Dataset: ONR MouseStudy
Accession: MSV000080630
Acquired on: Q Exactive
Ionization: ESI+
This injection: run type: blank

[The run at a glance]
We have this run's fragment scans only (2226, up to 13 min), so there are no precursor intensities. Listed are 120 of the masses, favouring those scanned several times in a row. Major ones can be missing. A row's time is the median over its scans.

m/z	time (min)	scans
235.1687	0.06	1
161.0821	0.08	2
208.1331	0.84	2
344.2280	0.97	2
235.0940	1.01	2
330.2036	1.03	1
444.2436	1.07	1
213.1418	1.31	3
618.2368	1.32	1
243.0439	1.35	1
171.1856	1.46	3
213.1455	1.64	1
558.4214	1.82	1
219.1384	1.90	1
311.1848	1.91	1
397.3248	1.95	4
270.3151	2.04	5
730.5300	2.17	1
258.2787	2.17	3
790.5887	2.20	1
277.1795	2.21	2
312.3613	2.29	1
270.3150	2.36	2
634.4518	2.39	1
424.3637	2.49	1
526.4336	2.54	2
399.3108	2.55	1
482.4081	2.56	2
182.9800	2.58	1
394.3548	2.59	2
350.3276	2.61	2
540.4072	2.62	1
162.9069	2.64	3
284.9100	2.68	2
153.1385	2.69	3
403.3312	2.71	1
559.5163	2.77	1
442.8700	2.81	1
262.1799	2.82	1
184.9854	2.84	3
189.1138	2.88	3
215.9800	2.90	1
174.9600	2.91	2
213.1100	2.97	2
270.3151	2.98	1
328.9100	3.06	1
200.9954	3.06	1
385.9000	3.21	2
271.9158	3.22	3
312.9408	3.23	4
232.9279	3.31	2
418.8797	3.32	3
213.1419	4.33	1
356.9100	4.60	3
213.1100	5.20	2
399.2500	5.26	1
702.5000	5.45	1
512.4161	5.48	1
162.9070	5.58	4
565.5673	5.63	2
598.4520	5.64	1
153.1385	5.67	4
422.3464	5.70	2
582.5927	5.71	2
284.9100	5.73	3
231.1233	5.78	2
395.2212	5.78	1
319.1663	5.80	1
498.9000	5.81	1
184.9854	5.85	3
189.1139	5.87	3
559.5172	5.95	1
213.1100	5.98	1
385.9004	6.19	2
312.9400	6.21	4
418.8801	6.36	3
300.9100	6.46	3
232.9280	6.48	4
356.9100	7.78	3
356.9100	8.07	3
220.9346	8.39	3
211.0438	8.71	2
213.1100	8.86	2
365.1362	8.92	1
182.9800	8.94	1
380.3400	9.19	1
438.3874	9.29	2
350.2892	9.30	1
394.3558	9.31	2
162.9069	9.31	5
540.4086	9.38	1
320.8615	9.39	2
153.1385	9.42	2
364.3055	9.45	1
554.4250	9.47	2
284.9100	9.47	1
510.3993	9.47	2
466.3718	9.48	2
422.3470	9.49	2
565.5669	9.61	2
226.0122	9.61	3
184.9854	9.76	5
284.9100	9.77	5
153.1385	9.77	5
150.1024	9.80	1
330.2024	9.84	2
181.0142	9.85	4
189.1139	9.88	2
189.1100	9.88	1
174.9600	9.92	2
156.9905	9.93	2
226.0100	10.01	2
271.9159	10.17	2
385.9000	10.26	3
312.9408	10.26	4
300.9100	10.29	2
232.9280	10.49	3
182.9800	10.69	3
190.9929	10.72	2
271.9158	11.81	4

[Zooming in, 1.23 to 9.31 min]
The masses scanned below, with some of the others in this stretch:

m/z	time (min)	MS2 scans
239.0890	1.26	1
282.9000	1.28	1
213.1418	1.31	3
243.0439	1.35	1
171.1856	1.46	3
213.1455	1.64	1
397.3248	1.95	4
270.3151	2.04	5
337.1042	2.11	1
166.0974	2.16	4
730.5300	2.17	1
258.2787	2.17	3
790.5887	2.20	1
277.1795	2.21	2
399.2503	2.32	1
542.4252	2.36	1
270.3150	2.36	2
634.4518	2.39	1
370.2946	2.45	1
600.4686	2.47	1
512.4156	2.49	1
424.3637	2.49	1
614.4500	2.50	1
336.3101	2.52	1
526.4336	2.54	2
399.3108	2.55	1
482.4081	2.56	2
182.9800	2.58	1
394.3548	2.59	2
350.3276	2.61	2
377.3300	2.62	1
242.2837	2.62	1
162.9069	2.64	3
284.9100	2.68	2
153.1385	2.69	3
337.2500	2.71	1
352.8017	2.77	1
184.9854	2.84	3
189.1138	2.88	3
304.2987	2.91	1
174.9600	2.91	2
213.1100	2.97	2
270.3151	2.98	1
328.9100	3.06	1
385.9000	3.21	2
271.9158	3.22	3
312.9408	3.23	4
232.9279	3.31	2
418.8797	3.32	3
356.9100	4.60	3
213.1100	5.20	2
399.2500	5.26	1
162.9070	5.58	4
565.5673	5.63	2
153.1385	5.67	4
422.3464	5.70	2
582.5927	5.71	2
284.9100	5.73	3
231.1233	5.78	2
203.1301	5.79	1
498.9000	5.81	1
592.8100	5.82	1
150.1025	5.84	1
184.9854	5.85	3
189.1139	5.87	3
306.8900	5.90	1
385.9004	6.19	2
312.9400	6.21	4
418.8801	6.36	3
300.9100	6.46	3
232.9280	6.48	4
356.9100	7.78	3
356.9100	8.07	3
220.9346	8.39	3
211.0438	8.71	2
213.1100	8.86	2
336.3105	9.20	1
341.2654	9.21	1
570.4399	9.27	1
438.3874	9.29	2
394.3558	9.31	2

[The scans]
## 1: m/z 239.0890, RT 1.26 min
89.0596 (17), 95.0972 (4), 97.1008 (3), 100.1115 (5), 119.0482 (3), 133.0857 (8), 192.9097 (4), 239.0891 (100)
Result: [M+Na]+ of C10H16O5; best candidate, uncertain: Lactone G (AA-DEG), O=C1CCCCC(=O)OCCOCCO1. This ion alone may not settle the call. (p = 0.58).
Peak assignments:
239.0891 precursor
133.0857 C6H13O3+
119.0482 C8H7O+
97.1008 C7H13+
89.0596 C4H9O2+

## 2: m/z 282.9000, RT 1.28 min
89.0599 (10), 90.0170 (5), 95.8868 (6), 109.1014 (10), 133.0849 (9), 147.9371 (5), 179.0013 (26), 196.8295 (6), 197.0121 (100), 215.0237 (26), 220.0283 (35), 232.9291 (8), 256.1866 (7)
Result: Unknown.

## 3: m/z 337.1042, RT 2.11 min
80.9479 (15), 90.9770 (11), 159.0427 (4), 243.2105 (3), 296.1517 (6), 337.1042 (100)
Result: Tentative composition C18H18NaO5+.

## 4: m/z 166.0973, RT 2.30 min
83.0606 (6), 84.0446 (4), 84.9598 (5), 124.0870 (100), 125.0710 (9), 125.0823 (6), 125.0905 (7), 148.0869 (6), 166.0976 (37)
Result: Ion formula C8H12N3O+; adduct and structure open. (p = 0.99).
Peak assignments:
166.0976 precursor
148.0869 C8H10N3+
125.0710 C6H9N2O+
124.0870 C6H10N3+
83.0606 C4H7N2+

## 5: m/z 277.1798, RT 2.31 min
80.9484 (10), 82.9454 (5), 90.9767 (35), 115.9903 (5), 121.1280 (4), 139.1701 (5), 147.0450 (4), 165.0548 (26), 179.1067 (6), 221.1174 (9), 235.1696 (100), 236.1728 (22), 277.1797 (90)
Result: Ion formula C17H25O3+; adduct and structure open. (p = 0.97).
Peak assignments:
277.1797 precursor
235.1696 C15H23O2+
221.1174 C13H17O3+
179.1067 C11H15O2+
165.0548 C9H9O3+
Candidates for C17H24O3 [M+H]+, with the chance of each:
2-octoxy-3-phenylprop-2-enoic acid, CCCCCCCCOC(=Cc1ccccc1)C(=O)O, p=0.12
C=C(C)COc1cc(C)c(OC(C)=O)c(C(C)(C)C)c1, p=0.06
1-(4-hexoxy-2-hydroxy-5-prop-2-enylphenyl)ethanone, C=CCc1cc(C(C)=O)c(O)cc1OCCCCCC, p=0.05
something else, p=0.77

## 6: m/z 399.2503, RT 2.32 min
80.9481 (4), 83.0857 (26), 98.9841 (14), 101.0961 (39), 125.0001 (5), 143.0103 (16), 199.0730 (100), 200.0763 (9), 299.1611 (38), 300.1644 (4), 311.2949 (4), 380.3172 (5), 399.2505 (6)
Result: Formula C18H39O7P, ion [M+H]+. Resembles Tri(butoxyethyl)phosphate (CCCCOCCOP(=O)(OCCOCCCC)OCCOCCCC) but not peak for peak; possibly an isomer.
Peak assignments:
399.2505 precursor
299.1611 C12H28O6P+
199.0730 C6H16O5P+
143.0103 C2H8O5P+
125.0001 C2H6O4P+
101.0961 C6H13O+
98.9841 H4O4P+
83.0857 C6H11+

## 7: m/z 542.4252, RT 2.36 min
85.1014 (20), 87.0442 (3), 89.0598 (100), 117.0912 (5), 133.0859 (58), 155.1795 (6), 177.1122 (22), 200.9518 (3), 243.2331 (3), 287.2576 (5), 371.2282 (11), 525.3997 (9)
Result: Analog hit: Polidocanol | CCCCCCCCCCCCOCCOCCOCCOCCOCCOCCOCCOCCOCCO | [M+NH4]+ | delta -58.0419 | -C3H6O. 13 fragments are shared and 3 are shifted. So [M+NH4]+ of C27H56O9. Treat the relationship as a lead only.
Peak assignments:
525.3997 C27H57O9+
371.2282 C16H35O9+
243.2331 C15H31O2+
177.1122 C8H17O4+
155.1795 C11H23+
133.0859 C6H13O3+
117.0912 C6H13O2+
89.0598 C4H9O2+
87.0442 C4H7O2+
85.1014 C6H13+

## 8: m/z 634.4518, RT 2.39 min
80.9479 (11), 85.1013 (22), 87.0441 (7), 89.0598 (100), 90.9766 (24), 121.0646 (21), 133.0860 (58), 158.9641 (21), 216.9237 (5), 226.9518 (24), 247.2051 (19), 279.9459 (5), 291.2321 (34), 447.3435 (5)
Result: Formula C33H60O10, ion [M+NH4]+. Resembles Nonoxynol-9 (CCCCCCCCCc1ccc(OCCOCCOCCOCCOCCOCCOCCOCCOCCO)cc1) but not peak for peak; possibly an isomer.
Peak assignments:
291.2321 C19H31O2+
247.2051 C17H27O+
133.0860 C6H13O3+
121.0646 C8H9O+
89.0598 C4H9O2+
87.0441 C4H7O2+
85.1013 C6H13+

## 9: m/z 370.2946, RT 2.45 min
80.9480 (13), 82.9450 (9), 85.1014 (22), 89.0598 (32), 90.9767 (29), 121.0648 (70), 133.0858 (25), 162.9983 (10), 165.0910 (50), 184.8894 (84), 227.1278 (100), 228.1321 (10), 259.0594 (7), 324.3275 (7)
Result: Likely formula C21H36O4 ([M+NH4]+, ion C21H40NO4+). (p = 0.96).
Peak assignments:
227.1278 C12H19O4+
165.0910 C10H13O2+
121.0648 C8H9O+
85.1014 C6H13+
Candidates for C21H36O4 [M+NH4]+, with the chance of each:
CCCCCCC(C)(C)c1ccc(OCCOCCOCCO)cc1, p=0.19
something else, p=0.81

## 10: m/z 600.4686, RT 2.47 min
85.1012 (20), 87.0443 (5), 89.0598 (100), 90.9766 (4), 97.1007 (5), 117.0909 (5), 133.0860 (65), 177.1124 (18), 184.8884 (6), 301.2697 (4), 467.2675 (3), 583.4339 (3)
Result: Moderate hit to Polidocanol, CCCCCCCCCCCCOCCOCCOCCOCCOCCOCCOCCOCCOCCO; C30H62O10 as [M+NH4]+. The formula is firmer than the structure. Chain isomers are possible.
Peak assignments:
177.1124 C8H17O4+
133.0860 C6H13O3+
117.0909 C6H13O2+
89.0598 C4H9O2+
85.1012 C6H13+

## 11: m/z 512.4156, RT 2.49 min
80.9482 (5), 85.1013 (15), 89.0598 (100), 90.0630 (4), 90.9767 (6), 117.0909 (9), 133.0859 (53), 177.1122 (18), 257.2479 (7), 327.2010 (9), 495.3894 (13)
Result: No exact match. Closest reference: Polidocanol, CCCCCCCCCCCCOCCOCCOCCOCCOCCOCCOCCOCCOCCO ([M+NH4]+ 600.4681), shifted by -88.0524 (-C4H8O2). (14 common, 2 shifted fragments) Likely C26H54O8, observed as [M+NH4]+. The scaffold is a hypothesis.
Peak assignments:
495.3894 C26H55O8+
327.2010 C14H31O8+
257.2479 C16H33O2+
177.1122 C8H17O4+
133.0859 C6H13O3+
117.0909 C6H13O2+
89.0598 C4H9O2+
85.1013 C6H13+

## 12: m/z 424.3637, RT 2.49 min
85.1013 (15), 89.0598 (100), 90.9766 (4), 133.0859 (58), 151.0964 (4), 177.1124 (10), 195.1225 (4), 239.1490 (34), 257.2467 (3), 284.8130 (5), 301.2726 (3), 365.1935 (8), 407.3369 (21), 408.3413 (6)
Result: Laureth-5, CCCCCCCCCCCCOCCOCCOCCOCCOCCO or a close isomer (C22H46O6, [M+NH4]+). (p = 0.94).
Peak assignments:
407.3369 C22H47O6+
239.1490 C10H23O6+
195.1225 C8H19O5+
85.1013 C6H13+
Candidates for C22H46O6 [M+NH4]+, with the chance of each:
Laureth-5, CCCCCCCCCCCCOCCOCCOCCOCCOCCO, p=0.48
something else, p=0.52

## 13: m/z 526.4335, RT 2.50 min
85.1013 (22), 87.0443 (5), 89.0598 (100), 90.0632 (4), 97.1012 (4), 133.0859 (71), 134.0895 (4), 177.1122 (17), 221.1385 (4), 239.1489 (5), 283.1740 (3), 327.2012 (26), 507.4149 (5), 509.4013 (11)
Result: Likely formula C27H56O8 ([M+NH4]+, ion C27H60NO8+). (p = 0.96).
Peak assignments:
327.2012 C14H31O8+
239.1489 C10H23O6+
87.0443 C4H7O2+
85.1013 C6H13+
Candidates for C27H56O8 [M+NH4]+, with the chance of each:
CCCCCCCCCCCCCOCCOCCOCCOCCOCCOCCOCCO, p=0.19
CCCCCCCCCCCC(C)OCCOCCOCCOCCOCCOCCOCCO (in silico), p=0.10
something else, p=0.71

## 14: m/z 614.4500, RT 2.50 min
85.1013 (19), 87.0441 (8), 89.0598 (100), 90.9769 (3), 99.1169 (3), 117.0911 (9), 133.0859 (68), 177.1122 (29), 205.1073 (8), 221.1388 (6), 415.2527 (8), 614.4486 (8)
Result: Likely formula C30H60O11 ([M+NH4]+, ion C30H64NO11+). (p = 0.94).
Peak assignments:
614.4486 precursor
415.2527 C18H39O10+
221.1388 C10H21O5+
205.1073 C9H17O5+
177.1122 C8H17O4+
133.0859 C6H13O3+
117.0911 C6H13O2+
89.0598 C4H9O2+
87.0441 C4H7O2+
85.1013 C6H13+
Candidates for C30H60O11 [M+NH4]+, with the chance of each:
CCCCCCCCCCCOCCOCCOCCOCCOCCOCCOCCOCCOCCC(=O)O (in silico), p=0.11
CCCCCCCCCCCC(=O)OCCOCCOCCOCCOCCOCCOCCOCCOCCO, p=0.06
CCCCCCCCCCCOCCOCCOCCOCCOCCOCCOCCOCCOCC(=O)OC (in silico), p=0.06
something else, p=0.77

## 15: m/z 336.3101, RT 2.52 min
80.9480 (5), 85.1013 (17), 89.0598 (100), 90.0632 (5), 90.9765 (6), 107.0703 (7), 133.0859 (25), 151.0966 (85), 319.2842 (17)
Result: Triethylene Glycol Monododecyl Ether, CCCCCCCCCCCCOCCOCCOCCO or a close isomer (C18H38O4, [M+NH4]+). (p = 0.94).
Peak assignments:
319.2842 C18H39O4+
151.0966 C6H15O4+
107.0703 C4H11O3+
85.1013 C6H13+
Candidates for C18H38O4 [M+NH4]+, with the chance of each:
Triethylene Glycol Monododecyl Ether, CCCCCCCCCCCCOCCOCCOCCO, p=0.48
2-[2-[2-(10-methylundecoxy)ethoxy]ethoxy]ethanol, CC(C)CCCCCCCCCOCCOCCOCCO, p=0.06
2-[2-[2-(3-methylundecoxy)ethoxy]ethoxy]ethanol, CCCCCCCCC(C)CCOCCOCCOCCO, p=0.05
2-[2-[2-(9-methylundecoxy)ethoxy]ethoxy]ethanol, CCC(C)CCCCCCCCOCCOCCOCCO, p=0.04
2-[2-[2-(5-methylundecoxy)ethoxy]ethoxy]ethanol, CCCCCCC(C)CCCCOCCOCCOCCO, p=0.03
something else, p=0.34

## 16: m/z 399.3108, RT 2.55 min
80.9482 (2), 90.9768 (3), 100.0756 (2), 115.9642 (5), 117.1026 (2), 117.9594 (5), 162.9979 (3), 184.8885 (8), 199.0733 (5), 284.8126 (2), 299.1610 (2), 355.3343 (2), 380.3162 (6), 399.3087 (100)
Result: No annotation.

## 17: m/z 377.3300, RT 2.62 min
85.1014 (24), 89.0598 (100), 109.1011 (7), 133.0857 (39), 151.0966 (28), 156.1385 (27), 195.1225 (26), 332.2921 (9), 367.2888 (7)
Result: Unassigned.

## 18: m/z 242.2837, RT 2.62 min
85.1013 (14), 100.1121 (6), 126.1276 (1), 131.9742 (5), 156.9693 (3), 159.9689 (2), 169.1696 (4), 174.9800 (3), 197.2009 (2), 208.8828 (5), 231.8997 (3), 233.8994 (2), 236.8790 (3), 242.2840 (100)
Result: Tentative composition C16H36N+.

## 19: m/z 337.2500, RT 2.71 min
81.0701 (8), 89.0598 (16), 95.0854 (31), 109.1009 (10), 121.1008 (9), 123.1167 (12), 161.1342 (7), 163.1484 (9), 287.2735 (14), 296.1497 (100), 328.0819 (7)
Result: No confident match or formula.

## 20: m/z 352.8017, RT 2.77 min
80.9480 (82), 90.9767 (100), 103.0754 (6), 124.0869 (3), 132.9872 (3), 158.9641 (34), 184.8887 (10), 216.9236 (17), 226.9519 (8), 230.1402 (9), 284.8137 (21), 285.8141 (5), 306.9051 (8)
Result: Reads as inorganic or metal-containing ion. (p = 0.80)

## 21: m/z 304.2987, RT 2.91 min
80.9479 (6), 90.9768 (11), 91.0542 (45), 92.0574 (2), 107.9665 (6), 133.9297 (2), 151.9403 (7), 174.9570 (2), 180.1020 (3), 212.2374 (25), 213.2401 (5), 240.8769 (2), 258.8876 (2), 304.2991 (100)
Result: Likely Benzododecinium, CCCCCCCCCCCC[N+](C)(C)Cc1ccccc1 or a close isomer (C21H38N, [M]+). (p = 0.89). Class: Benzene and substituted derivatives. A better scan would help confirm this.
Peak assignments:
304.2991 precursor
212.2374 C14H30N+
91.0542 C7H7+

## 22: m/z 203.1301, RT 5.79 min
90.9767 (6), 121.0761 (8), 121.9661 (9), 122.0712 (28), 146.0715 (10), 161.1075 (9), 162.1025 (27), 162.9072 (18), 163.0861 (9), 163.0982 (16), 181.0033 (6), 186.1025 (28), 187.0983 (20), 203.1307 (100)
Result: Losses from the precursor: NH3 to 186.1025. Candidate ion formulas, none certain: C11H15N4+ 0.83. If right, neutral C11H14N4, [M+H]+. Under C11H15N4+: fragment formulas: 187.0983 C10H11N4+, 186.1025 C11H12N3+, 163.0982 C8H11N4+, 162.1025 C9H12N3+, 161.1075 C10H13N2+, 146.0715 C8H8N3+, 122.0712 C6H8N3+, 121.0761 C7H9N2+.

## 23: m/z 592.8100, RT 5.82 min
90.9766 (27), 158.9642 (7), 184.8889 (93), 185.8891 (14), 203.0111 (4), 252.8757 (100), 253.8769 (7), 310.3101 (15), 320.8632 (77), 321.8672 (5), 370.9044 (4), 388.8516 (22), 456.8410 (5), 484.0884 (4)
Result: Reads as inorganic or metal-containing ion. (p = 0.80)

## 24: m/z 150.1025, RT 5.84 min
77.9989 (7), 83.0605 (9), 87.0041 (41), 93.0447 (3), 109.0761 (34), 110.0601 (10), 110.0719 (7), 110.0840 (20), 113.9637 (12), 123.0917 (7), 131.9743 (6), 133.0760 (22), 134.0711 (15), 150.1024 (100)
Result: Ion formula C8H12N3+; adduct and structure open. (p = 0.99).
Peak assignments:
150.1024 precursor
134.0711 C7H8N3+
133.0760 C8H9N2+
123.0917 C7H11N2+
110.0719 C5H8N3+
109.0761 C6H9N2+
93.0447 C5H5N2+
83.0605 C4H7N2+

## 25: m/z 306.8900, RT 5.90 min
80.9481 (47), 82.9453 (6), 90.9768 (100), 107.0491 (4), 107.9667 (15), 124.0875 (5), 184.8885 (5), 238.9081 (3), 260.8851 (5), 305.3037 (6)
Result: Reads as inorganic or metal-containing ion. (p = 0.80)

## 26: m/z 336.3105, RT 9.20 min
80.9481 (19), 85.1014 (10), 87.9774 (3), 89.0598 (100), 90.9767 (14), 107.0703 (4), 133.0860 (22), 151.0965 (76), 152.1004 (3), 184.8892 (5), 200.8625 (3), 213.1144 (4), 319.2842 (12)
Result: Triethylene Glycol Monododecyl Ether, CCCCCCCCCCCCOCCOCCOCCO or a close isomer (C18H38O4, [M+NH4]+). (p = 0.93).
Peak assignments:
319.2842 C18H39O4+
151.0965 C6H15O4+
85.1014 C6H13+
Candidates for C18H38O4 [M+NH4]+, with the chance of each:
Triethylene Glycol Monododecyl Ether, CCCCCCCCCCCCOCCOCCOCCO, p=0.49
2-[2-(2-dodecan-2-yloxyethoxy)ethoxy]ethanol, CCCCCCCCCCC(C)OCCOCCOCCO, p=0.05
2-[2-(2-dodecan-3-yloxyethoxy)ethoxy]ethanol, CCCCCCCCCC(CC)OCCOCCOCCO, p=0.04
something else, p=0.42

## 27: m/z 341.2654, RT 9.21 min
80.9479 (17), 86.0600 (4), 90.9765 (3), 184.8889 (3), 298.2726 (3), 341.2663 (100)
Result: Elutes with scan 26, and the two masses fit one molecule, C18H38O4, as [M+NH4]+ there and [M+Na]+ here. That would make the ion C18H38NaO4+.

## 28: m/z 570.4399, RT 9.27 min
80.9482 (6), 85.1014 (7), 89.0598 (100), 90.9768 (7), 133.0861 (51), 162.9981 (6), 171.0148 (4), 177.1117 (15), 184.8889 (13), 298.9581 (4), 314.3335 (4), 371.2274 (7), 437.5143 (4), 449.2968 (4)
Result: No confident match or formula.

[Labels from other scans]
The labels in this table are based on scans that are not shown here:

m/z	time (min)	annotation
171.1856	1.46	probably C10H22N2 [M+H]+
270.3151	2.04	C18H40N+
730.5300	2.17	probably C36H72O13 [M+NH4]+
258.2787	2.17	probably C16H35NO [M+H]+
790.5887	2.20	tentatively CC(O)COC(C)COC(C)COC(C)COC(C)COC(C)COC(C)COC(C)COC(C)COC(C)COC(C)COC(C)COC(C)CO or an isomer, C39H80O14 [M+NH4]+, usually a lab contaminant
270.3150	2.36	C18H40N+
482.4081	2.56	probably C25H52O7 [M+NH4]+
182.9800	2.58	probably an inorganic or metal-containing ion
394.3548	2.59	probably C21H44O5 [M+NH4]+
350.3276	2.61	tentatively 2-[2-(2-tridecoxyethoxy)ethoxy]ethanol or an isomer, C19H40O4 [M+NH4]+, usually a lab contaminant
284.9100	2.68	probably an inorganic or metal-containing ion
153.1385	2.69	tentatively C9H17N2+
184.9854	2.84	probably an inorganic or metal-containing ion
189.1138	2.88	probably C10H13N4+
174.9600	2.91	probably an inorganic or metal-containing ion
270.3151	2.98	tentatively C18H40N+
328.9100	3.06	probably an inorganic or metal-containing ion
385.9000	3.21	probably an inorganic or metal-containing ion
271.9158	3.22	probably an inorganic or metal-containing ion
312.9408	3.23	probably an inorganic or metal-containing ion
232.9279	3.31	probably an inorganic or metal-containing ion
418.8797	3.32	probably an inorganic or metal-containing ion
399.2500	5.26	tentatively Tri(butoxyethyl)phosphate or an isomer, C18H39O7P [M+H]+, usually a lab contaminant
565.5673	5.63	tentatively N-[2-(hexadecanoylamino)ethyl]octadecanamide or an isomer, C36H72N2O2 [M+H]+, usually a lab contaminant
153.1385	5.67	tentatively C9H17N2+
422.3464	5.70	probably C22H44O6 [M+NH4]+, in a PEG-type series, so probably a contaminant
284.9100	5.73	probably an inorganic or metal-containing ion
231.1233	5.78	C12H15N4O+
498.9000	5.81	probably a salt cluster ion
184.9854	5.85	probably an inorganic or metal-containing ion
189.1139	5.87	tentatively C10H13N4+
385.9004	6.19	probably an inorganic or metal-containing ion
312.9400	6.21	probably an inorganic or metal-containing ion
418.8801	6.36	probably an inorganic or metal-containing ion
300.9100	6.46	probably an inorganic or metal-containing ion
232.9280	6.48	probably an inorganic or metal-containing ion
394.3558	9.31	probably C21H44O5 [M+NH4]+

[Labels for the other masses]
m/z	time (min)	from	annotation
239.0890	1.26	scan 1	tentatively Lactone G (AA-DEG), C10H16O5 [M+Na]+, usually a lab contaminant
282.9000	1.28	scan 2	unknown
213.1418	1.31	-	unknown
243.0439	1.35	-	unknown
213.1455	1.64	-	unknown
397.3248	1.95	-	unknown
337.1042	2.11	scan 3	tentatively C18H18NaO5+
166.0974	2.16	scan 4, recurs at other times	C8H12N3O+ (perhaps background, or a peak's tail)
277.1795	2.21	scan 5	C17H25O3+
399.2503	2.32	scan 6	tentatively Tri(butoxyethyl)phosphate or an isomer, C18H39O7P [M+H]+, usually a lab contaminant
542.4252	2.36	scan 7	probably C27H56O9 [M+NH4]+
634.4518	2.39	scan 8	tentatively Nonoxynol-9 or an isomer, C33H60O10 [M+NH4]+, usually a lab contaminant
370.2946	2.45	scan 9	probably C21H36O4 [M+NH4]+
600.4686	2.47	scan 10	tentatively Polidocanol or an isomer, C30H62O10 [M+NH4]+, usually a lab contaminant
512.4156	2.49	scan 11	probably C26H54O8 [M+NH4]+, in a PEG-type series, so probably a contaminant
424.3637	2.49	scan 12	Laureth-5 or an isomer, C22H46O6 [M+NH4]+, usually a lab contaminant
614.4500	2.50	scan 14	probably C30H60O11 [M+NH4]+
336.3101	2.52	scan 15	Triethylene Glycol Monododecyl Ether or an isomer, C18H38O4 [M+NH4]+, usually a lab contaminant
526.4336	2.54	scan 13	probably C27H56O8 [M+NH4]+
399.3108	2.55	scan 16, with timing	probably [M+Na]+ of the molecule that gives 394.3548 (C21H44O5)
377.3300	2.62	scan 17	unknown
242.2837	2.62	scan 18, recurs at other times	tentatively C16H36N+ (perhaps background, or a peak's tail)
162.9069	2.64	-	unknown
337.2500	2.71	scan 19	unknown
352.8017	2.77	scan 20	probably an inorganic or metal-containing ion
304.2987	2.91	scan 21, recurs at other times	likely Benzododecinium or an isomer, C21H38N [M]+, usually a lab contaminant (perhaps background, or a peak's tail)
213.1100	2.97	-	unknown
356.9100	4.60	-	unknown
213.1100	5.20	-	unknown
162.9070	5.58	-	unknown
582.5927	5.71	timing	probably [M+NH4]+ of the molecule that gives 565.5673 (tentatively N-[2-(hexadecanoylamino)ethyl]octadecanamide or an isomer), usually a lab contaminant
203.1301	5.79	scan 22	unknown
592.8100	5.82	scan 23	probably an inorganic or metal-containing ion
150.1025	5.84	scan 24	C8H12N3+
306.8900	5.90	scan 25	probably an inorganic or metal-containing ion
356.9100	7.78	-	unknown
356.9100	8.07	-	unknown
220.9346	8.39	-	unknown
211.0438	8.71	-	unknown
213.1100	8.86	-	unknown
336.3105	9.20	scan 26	Triethylene Glycol Monododecyl Ether or an isomer, C18H38O4 [M+NH4]+, usually a lab contaminant
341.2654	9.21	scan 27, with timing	probably [M+Na]+ of the molecule that gives 336.3105 (Triethylene Glycol Monododecyl Ether or an isomer), usually a lab contaminant
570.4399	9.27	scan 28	unknown
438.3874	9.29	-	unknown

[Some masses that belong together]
- At 2.59 min, 2 masses probably come from one molecule, C21H44O5: 394.3548 [M+NH4]+ and 399.3108 [M+Na]+.
- At 5.63 min, 2 masses probably come from one molecule, tentatively N-[2-(hexadecanoylamino)ethyl]octadecanamide or an isomer (C36H72N2O2), usually a lab contaminant: 565.5673 [M+H]+ and 582.5927 [M+NH4]+.
- At 9.20 min, 2 masses probably come from one molecule, Triethylene Glycol Monododecyl Ether or an isomer (C18H38O4), usually a lab contaminant: 336.3105 [M+NH4]+ and 341.2654 [M+Na]+.